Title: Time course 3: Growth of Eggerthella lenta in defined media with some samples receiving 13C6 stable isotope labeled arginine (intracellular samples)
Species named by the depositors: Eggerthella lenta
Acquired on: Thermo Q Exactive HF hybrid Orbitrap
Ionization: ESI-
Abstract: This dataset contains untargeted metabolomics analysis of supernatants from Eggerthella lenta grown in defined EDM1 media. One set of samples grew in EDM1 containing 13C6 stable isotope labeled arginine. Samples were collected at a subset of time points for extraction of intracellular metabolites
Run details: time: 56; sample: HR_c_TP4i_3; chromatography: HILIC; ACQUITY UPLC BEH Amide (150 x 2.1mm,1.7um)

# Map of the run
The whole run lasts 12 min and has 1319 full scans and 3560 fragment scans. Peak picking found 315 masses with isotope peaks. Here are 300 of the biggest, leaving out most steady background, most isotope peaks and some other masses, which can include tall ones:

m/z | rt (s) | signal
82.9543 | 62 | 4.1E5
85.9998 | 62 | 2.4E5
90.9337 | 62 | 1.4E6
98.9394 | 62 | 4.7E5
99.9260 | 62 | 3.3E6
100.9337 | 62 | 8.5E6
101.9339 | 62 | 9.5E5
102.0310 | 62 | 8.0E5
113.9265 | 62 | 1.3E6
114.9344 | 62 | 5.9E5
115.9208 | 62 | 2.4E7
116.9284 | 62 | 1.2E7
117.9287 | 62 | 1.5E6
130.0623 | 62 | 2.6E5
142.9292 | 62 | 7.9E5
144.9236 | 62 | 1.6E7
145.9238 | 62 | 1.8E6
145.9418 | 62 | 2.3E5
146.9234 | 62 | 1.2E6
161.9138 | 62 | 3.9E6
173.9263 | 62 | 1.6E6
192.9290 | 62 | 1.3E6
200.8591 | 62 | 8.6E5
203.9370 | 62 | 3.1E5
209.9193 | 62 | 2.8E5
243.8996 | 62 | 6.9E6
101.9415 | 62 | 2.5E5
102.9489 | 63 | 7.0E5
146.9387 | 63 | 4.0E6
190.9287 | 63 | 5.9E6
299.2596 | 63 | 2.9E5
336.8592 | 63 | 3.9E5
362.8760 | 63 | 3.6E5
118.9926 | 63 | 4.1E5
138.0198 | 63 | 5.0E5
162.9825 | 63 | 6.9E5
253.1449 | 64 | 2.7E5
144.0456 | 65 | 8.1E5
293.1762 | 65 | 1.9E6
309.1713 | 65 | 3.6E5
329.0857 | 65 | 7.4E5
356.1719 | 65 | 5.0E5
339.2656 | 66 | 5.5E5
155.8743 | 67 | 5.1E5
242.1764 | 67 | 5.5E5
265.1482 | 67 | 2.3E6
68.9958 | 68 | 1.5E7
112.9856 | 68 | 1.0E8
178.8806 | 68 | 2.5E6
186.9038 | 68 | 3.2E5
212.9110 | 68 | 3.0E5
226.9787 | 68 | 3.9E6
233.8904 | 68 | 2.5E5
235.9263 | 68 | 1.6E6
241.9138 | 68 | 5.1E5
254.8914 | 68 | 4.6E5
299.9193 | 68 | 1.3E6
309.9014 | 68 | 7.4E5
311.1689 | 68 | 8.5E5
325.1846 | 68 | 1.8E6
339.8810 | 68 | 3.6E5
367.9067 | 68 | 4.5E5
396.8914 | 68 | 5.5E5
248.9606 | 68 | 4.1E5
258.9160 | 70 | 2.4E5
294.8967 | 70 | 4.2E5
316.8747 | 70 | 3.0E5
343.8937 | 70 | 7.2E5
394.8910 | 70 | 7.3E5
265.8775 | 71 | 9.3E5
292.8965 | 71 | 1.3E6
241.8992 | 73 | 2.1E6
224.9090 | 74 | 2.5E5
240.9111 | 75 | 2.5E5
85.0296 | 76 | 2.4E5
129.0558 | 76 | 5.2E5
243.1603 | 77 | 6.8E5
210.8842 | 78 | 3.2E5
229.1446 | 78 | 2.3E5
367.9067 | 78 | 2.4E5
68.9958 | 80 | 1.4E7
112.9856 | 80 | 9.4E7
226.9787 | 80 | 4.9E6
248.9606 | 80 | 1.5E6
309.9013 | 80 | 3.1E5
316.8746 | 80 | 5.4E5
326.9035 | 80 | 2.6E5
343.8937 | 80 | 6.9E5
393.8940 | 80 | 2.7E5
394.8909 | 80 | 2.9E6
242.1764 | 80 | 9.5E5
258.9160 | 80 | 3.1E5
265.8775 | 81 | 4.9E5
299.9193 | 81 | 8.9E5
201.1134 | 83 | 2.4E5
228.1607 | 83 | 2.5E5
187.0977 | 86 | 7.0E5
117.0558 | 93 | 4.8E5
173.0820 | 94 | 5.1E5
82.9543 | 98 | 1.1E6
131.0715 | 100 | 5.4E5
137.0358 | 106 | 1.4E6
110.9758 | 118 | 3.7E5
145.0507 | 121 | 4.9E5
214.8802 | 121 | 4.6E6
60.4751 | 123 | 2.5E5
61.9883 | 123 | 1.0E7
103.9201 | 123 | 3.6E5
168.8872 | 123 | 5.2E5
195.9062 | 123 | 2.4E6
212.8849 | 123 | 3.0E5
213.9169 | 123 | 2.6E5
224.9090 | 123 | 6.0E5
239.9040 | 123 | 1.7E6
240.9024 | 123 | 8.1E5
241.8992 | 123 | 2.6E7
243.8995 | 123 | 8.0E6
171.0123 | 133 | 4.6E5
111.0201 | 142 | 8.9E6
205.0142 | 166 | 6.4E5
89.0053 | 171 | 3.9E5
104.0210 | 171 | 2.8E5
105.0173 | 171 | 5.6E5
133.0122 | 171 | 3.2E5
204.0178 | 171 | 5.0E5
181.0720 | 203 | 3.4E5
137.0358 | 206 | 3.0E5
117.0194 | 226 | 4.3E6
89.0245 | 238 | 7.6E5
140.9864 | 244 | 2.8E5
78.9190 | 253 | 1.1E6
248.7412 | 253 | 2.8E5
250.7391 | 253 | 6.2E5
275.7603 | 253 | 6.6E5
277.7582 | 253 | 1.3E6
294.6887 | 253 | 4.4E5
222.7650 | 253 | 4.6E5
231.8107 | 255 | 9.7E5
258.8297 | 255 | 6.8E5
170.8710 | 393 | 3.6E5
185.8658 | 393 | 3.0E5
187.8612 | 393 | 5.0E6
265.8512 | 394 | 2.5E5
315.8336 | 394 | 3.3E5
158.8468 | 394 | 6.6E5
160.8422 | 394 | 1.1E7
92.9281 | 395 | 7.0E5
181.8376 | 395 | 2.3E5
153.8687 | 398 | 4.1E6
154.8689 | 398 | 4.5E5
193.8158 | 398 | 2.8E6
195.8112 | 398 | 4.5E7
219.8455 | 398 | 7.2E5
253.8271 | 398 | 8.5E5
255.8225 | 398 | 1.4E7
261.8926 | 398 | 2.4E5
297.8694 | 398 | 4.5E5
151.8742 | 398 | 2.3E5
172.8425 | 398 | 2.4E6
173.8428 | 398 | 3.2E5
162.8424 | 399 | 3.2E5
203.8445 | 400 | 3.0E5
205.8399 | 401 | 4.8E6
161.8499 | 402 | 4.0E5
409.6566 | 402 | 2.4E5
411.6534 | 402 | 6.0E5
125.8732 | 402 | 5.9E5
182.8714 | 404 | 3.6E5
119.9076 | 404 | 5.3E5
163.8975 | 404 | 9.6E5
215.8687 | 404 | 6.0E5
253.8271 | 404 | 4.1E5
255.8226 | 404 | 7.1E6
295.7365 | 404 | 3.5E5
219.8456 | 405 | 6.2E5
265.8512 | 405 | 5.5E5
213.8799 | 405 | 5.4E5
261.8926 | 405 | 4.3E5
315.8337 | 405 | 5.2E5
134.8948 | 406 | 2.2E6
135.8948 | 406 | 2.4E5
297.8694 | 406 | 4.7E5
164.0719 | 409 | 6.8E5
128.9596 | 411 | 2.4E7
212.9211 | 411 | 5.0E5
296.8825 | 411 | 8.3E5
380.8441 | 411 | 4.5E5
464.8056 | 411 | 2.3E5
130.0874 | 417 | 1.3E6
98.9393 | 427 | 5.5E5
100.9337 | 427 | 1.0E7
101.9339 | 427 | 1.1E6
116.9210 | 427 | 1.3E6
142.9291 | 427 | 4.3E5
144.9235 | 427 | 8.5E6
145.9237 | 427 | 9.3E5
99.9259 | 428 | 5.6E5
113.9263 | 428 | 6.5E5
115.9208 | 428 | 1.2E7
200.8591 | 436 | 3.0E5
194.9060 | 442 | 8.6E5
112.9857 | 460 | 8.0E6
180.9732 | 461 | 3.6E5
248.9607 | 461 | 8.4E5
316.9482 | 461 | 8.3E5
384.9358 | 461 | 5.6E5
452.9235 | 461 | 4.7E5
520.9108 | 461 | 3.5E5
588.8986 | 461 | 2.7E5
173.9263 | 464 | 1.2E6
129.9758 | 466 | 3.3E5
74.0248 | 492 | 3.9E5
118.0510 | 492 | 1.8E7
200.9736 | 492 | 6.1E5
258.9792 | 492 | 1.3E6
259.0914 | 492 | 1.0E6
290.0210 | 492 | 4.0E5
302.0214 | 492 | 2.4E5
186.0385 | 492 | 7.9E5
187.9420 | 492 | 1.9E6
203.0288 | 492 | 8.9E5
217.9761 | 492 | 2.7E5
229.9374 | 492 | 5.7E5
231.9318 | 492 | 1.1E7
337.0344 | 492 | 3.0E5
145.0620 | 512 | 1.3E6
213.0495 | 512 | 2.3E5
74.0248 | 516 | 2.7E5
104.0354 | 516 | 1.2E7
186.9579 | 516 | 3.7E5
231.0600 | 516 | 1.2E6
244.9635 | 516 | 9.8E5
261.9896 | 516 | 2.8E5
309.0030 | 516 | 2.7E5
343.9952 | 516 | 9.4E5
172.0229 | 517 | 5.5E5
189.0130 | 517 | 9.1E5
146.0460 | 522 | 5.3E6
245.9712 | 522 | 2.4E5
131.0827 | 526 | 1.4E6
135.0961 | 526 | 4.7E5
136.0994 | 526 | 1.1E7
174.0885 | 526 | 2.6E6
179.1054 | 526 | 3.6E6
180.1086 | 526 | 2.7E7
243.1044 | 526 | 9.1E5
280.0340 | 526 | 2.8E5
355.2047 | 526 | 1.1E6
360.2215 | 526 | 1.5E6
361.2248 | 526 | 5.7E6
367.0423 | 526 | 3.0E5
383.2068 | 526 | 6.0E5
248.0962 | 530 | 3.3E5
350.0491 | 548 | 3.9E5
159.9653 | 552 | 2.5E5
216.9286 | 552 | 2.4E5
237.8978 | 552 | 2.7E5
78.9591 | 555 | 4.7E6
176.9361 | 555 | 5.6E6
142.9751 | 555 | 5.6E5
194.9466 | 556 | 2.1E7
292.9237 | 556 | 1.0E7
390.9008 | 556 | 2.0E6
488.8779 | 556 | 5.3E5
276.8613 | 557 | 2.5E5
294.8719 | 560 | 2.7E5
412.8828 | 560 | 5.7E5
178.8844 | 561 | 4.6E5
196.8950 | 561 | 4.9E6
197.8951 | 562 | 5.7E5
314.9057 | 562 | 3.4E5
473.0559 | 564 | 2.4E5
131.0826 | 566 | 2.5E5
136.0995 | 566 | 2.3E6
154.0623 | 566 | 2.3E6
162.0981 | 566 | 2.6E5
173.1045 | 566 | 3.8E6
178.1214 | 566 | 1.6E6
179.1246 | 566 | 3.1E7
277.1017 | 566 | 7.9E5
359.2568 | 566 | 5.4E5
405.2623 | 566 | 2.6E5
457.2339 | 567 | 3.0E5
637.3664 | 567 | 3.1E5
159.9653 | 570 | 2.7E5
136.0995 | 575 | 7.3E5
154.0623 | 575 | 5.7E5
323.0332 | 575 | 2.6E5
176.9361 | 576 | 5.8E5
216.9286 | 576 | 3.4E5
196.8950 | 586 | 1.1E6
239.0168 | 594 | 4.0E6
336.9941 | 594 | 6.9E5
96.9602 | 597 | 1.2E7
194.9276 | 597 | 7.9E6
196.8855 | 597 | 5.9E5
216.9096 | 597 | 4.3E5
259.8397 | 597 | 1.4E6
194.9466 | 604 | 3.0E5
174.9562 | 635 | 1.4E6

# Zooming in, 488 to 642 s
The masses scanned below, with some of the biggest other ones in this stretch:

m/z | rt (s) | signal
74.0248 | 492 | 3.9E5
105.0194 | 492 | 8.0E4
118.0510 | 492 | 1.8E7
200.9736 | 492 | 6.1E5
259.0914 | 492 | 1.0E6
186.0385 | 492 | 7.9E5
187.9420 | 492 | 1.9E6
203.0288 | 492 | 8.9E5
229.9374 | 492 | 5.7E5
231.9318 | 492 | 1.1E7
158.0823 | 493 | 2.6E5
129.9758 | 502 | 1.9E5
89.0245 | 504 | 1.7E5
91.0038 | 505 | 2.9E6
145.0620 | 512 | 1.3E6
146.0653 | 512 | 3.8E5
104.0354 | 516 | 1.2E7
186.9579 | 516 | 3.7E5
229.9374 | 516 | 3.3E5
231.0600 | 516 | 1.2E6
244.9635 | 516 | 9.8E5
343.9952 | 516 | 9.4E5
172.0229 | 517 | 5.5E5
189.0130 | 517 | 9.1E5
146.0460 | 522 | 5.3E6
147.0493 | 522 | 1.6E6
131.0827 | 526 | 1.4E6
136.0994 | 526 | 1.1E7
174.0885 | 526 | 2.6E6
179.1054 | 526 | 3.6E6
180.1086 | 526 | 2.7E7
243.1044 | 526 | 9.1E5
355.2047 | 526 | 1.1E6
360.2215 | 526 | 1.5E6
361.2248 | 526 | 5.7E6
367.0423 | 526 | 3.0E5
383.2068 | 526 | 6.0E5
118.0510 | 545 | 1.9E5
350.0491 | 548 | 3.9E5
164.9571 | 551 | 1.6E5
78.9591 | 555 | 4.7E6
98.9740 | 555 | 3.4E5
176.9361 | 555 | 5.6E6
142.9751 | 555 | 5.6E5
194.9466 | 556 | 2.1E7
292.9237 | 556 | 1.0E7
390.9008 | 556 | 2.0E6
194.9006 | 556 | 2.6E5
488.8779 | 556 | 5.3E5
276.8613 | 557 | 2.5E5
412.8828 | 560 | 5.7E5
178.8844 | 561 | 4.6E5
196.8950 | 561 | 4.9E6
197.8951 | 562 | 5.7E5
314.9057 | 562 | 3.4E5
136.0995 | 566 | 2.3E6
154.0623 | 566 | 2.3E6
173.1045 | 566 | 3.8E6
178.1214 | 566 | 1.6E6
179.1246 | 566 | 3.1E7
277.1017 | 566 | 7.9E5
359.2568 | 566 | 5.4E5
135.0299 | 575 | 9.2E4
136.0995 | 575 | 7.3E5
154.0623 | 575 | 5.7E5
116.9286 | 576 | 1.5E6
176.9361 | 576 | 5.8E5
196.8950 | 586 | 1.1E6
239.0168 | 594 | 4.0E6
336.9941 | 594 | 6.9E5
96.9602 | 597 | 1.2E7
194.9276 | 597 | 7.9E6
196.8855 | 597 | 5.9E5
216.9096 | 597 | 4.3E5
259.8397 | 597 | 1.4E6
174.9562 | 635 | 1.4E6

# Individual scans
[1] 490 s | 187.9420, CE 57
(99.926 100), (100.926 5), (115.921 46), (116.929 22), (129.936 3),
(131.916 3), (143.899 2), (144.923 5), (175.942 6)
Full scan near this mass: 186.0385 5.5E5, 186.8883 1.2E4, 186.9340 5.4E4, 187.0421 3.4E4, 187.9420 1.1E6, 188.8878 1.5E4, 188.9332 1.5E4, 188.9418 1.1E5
Likely inorganic or metal-containing ion. Confidence 0.80.

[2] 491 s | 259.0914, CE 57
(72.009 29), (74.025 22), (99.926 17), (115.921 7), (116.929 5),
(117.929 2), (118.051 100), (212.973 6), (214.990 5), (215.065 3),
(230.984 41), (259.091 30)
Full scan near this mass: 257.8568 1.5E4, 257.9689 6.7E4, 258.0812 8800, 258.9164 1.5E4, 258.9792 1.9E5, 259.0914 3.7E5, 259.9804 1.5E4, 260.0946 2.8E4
No confident match or formula.

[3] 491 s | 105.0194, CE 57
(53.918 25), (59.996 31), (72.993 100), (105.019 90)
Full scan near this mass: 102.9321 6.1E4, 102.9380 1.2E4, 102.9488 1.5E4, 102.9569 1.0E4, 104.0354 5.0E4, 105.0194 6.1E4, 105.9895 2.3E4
C3H5O4-; most likely C3H6O4 as [M-H]-. No structure assigned. Confidence 0.90.
Ranked candidates for C3H6O4 [M-H]-: Glyceric acid, O=C(O)C(O)CO 0.16; none of these 0.84
Peak formulas, by exact mass: 72.993 = C2HO3- loss of CH4O; 105.019 = C3H5O4- precursor

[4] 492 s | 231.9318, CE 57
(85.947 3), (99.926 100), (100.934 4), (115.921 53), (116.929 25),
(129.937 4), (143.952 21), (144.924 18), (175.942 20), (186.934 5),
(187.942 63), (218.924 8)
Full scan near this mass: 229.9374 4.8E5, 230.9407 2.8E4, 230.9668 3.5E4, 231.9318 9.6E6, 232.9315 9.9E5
Likely inorganic or metal-containing ion. Confidence 0.80.

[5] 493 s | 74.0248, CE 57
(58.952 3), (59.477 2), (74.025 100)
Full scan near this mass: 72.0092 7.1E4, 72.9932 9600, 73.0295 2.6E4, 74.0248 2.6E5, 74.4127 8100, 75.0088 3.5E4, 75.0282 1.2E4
The ion is C2H4NO2-. Possibly formed in the source.

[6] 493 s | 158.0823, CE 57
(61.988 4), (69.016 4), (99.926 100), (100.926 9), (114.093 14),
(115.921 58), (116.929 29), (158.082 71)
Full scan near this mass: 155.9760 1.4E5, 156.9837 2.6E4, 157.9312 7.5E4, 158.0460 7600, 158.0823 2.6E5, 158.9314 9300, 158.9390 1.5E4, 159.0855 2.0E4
Likely inorganic or metal-containing ion. Confidence 0.80.

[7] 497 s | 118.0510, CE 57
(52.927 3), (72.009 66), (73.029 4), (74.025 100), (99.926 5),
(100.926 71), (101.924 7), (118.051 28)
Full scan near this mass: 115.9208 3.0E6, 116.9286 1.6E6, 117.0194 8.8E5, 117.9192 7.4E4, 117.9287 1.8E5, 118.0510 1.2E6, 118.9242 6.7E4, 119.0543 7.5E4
Likely threonine, CC(O)C(N)C(=O)O (C4H9NO3, [M-H]-). Confidence 0.90.
Ranked candidates for C4H9NO3 [M-H]-: threonine, CC(O)C(N)C(=O)O 0.90; 2,3-dihydroxybutanamide, CC(O)C(O)C(N)=O 0.04; none of these 0.06
Peak formulas, by exact mass: 72.009 = C2H2NO2- loss of C2H6O; 74.025 = C2H4NO2- glycinate; 118.051 = C4H8NO3- precursor

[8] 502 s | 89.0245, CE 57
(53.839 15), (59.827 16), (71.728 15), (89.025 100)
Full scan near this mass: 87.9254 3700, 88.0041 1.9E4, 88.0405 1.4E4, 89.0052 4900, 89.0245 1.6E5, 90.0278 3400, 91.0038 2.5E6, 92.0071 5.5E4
Best ion formula, uncertain: C3H5O3-. This scan alone may not settle the call.

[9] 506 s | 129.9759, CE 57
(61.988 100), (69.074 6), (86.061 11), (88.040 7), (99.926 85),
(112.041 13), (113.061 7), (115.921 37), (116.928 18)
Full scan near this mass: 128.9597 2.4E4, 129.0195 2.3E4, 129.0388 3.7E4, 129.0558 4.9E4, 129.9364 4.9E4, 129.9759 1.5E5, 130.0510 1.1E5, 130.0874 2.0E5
Not annotated. The spectrum may be mixed.

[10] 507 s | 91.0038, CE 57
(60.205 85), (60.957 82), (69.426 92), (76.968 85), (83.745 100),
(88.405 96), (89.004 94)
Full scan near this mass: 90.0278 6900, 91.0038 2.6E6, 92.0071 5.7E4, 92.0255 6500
Best ion formula, uncertain: C2H3O4-. Much of the strong signal is not assigned to this ion.

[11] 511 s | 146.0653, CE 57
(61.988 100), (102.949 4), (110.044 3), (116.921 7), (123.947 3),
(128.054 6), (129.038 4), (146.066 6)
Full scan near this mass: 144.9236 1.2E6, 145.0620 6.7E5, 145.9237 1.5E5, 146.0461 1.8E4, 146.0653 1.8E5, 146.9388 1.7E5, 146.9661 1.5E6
The ion is C5H9N2O3-. Confidence 0.96. Likely class: Carboxylic acids and derivatives. What was isolated is the M+1 isotope of that ion. The spectrum may be mixed.

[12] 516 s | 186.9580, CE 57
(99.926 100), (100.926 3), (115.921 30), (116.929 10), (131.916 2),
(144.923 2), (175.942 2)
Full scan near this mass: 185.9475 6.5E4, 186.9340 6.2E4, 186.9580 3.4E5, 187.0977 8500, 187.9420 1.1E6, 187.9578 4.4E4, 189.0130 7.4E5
Likely inorganic or metal-containing ion. Confidence 0.80.

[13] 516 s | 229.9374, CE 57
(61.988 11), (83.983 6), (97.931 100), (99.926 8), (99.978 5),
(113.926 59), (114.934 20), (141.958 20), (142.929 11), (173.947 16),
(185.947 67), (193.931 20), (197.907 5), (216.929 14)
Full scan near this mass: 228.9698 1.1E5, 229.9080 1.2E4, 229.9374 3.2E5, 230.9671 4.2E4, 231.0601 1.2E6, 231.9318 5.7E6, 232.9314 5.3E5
Likely inorganic or metal-containing ion. Confidence 0.80.

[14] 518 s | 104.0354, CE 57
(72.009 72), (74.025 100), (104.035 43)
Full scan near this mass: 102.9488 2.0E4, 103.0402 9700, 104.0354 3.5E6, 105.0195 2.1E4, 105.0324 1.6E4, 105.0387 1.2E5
SERINE, NC(CO)C(=O)O; C3H7NO3, [M-H]-. No standard was run. Confidence 0.92. Likely class: Carboxylic acids and derivatives.
Ranked candidates for C3H7NO3 [M-H]-: SERINE, NC(CO)C(=O)O 0.92; none of these 0.08
Peak formulas, by exact mass: 72.009 = C2H2NO2- loss of CH4O; 74.025 = C2H4NO2- glycinate; 104.035 = C3H6NO3- precursor

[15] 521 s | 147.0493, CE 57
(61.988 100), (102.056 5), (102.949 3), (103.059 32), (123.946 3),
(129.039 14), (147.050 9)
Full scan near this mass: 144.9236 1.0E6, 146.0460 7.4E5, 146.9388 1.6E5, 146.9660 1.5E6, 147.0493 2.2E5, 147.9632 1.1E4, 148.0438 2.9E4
The ion is C5H8NO4-. What was isolated is the M+1 isotope of that ion. Confidence 0.98. The spectrum may be mixed.

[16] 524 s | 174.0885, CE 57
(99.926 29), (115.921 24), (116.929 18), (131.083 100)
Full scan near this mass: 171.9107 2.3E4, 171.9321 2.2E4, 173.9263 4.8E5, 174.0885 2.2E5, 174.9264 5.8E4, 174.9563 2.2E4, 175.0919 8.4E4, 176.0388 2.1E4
Losses from the precursor: HNCO to 131.083. The spectrum may be mixed.

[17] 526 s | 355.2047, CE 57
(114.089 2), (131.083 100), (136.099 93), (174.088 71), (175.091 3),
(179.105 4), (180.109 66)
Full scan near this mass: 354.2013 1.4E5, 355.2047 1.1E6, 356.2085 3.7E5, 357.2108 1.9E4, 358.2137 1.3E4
Not annotated.

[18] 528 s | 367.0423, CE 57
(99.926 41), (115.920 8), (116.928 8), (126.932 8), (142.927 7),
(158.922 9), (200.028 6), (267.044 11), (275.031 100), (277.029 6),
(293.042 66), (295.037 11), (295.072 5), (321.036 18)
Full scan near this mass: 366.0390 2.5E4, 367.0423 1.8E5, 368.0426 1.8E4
Losses from the precursor: CH2O2 to 321.036, C2H2O3 to 293.042.

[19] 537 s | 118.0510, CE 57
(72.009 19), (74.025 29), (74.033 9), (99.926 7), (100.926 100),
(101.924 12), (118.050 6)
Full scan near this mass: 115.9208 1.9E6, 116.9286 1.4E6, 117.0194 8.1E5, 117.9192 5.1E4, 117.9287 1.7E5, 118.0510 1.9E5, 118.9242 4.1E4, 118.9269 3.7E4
No confident match or formula. The spectrum may be mixed.

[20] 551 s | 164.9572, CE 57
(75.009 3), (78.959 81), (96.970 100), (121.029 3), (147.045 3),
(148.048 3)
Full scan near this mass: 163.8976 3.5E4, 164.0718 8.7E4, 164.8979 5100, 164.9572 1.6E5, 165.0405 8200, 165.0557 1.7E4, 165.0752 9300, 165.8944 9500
Likely inorganic or metal-containing ion. Confidence 0.80.

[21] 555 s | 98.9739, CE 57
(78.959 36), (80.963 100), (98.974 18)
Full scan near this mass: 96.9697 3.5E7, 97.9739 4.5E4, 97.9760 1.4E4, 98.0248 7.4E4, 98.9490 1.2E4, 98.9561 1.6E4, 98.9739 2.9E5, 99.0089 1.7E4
Likely inorganic or metal-containing ion. Confidence 0.65.

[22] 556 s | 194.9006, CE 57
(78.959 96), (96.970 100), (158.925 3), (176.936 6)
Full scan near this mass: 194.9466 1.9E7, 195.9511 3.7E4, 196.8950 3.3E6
Likely inorganic or metal-containing ion. Confidence 0.80. The spectrum may be mixed.

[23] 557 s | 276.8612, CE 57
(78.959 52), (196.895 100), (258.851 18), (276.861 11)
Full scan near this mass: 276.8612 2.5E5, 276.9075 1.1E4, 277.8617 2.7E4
Likely inorganic or metal-containing ion. Confidence 0.80.

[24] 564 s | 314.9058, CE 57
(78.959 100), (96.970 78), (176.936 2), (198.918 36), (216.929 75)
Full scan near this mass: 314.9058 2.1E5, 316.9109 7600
Likely inorganic or metal-containing ion. Confidence 0.80.

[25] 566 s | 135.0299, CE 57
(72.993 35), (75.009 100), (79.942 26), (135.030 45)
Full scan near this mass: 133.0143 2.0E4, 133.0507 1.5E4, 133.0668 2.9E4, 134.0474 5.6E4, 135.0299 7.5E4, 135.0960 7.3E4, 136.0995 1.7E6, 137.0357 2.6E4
The ion is C4H7O5-. Confidence 1.00.
Peak formulas, by exact mass: 72.993 = C2HO3- loss of C2H6O2; 75.009 = C2H3O3- loss of C2H4O2; 135.030 = C4H7O5- precursor

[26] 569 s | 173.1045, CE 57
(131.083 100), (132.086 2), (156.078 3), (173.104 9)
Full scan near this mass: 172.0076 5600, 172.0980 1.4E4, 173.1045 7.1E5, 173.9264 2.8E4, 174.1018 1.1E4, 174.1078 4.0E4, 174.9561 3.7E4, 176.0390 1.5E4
Arginine, NC(N)=NCCCC(N)C(=O)O; C6H14N4O2, [M-H]-. No standard was run. Confidence 0.92. Likely class: Carboxylic acids and derivatives.
Ranked candidates for C6H14N4O2 [M-H]-: Arginine, NC(N)=NCCCC(N)C(=O)O 0.92; none of these 0.08
Peak formulas, by exact mass: 131.083 = C5H11N2O2- loss of CH2N2; 173.104 = C6H13N4O2- precursor

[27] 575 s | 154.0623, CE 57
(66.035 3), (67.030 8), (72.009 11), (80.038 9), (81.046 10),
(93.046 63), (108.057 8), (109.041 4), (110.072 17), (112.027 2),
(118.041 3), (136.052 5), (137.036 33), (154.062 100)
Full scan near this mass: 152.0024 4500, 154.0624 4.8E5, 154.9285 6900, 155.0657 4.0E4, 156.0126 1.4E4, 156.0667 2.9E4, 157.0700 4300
Neutral formula C6H9N3O2 ([M-H]-); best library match histidine, SMILES C(c1cnc[nH]1)C(N)C(=O)O. (Carboxylic acids and derivatives).
Peak formulas, by exact mass: 66.035 = C4H4N- loss of C2H4N2O2; 67.030 = C3H3N2- loss of C3H5NO2; 72.009 = C2H2NO2- loss of C4H6N2; 80.038 = C4H4N2-•; 81.046 = C4H5N2- from *Cc1cnc[nH]1; 93.046 = C5H5N2- loss of CH3NO2; 108.057 = C5H6N3- loss of CH2O2; 109.041 = C5H5N2O- loss of CH3NO; 110.072 = C5H8N3- loss of CO2; 118.041 = C6H4N3- loss of 2 H2O; 136.052 = C6H6N3O- loss of H2O; 137.036 = C6H5N2O2- loss of NH3; 154.062 = C6H8N3O2- precursor

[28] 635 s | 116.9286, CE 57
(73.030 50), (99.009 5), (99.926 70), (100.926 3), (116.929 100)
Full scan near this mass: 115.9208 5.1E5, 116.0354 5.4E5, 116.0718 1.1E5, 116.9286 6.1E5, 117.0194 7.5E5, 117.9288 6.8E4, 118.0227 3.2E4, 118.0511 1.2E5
Unknown. The spectrum may be mixed.

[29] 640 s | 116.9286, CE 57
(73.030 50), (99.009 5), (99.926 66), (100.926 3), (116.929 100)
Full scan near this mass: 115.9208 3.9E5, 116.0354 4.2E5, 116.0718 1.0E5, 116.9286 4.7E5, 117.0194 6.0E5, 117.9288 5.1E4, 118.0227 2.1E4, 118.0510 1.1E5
Unassigned. The spectrum may be mixed.

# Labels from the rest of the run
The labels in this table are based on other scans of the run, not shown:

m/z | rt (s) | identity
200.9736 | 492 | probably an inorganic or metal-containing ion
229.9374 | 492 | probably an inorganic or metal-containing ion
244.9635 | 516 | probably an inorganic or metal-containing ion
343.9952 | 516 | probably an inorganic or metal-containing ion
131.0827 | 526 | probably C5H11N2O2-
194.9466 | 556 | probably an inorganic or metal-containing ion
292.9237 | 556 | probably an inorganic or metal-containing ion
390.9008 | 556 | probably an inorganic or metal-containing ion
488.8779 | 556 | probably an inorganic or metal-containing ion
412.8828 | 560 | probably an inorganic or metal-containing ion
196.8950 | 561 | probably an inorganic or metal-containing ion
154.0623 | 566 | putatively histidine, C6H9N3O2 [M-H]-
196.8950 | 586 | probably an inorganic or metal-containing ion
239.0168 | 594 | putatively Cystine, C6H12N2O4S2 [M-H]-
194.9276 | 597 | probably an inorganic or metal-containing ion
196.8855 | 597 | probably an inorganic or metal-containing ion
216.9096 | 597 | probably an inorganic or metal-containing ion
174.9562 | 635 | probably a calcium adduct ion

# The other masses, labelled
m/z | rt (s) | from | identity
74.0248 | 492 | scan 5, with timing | C2H4NO2-, probably an in-source fragment of the molecule that gives 118.0510 (likely threonine)
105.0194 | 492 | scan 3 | probably C3H6O4 [M-H]-
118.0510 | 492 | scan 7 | likely threonine, C4H9NO3 [M-H]-
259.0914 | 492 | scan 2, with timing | probably [2M+Na-2H]- of the molecule that gives 118.0510 (likely threonine)
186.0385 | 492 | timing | probably [M-H+HCOONa]- of the molecule that gives 118.0510 (likely threonine)
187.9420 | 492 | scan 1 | probably an inorganic or metal-containing ion
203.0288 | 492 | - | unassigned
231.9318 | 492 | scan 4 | probably an inorganic or metal-containing ion
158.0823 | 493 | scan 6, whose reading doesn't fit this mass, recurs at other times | unassigned (perhaps background, or a peak's tail)
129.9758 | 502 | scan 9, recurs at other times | unassigned (perhaps background, or a peak's tail)
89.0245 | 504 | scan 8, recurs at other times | tentatively C3H5O3- (perhaps background, or a peak's tail)
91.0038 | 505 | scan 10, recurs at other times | tentatively C2H3O4- (the spectrum may be mixed) (perhaps background, or a peak's tail)
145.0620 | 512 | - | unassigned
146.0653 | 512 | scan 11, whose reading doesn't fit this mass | unassigned
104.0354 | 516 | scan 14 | SERINE, C3H7NO3 [M-H]-
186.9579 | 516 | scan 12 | probably an inorganic or metal-containing ion
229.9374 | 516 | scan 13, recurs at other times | probably an inorganic or metal-containing ion (perhaps background, or a peak's tail)
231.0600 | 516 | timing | probably [2M+Na-2H]- of the molecule that gives 104.0354 (SERINE)
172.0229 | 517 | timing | probably [M-H+HCOONa]- of the molecule that gives 104.0354 (SERINE)
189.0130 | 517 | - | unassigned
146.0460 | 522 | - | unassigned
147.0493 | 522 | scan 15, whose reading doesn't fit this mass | unassigned
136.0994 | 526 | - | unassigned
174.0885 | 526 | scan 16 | unassigned
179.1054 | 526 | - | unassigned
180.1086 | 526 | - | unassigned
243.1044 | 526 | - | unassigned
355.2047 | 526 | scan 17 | unassigned
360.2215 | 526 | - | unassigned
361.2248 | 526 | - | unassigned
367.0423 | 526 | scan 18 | unassigned
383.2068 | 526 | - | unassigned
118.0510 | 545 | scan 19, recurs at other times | unassigned (perhaps background, or a peak's tail)
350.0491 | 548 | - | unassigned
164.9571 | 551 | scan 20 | probably an inorganic or metal-containing ion
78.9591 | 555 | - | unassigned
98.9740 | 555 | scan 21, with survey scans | probably an isotope peak of 96.9697
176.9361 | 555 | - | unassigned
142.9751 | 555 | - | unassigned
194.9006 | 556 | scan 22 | probably an inorganic or metal-containing ion
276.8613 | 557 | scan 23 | probably an inorganic or metal-containing ion
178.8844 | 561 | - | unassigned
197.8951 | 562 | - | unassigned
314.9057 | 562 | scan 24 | probably an inorganic or metal-containing ion
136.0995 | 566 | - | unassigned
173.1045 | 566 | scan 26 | Arginine, C6H14N4O2 [M-H]-
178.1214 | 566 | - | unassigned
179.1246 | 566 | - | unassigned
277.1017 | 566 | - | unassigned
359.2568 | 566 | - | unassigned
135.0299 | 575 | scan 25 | C4H7O5-
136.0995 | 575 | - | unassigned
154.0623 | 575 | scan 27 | putatively histidine, C6H9N3O2 [M-H]-
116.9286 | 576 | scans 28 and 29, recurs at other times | unassigned (perhaps background, or a peak's tail)
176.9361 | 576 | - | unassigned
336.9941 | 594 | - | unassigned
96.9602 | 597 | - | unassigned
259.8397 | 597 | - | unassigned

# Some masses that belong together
- At 492 s, 4 masses probably come from one molecule, likely threonine (C4H9NO3): 118.0510 [M-H]-, 186.0385 [M-H+HCOONa]-, 259.0914 [2M+Na-2H]- and 74.0248 fragment.
- At 516 s, 3 masses probably come from one molecule, SERINE (C3H7NO3): 104.0354 [M-H]-, 172.0229 [M-H+HCOONa]- and 231.0600 [2M+Na-2H]-.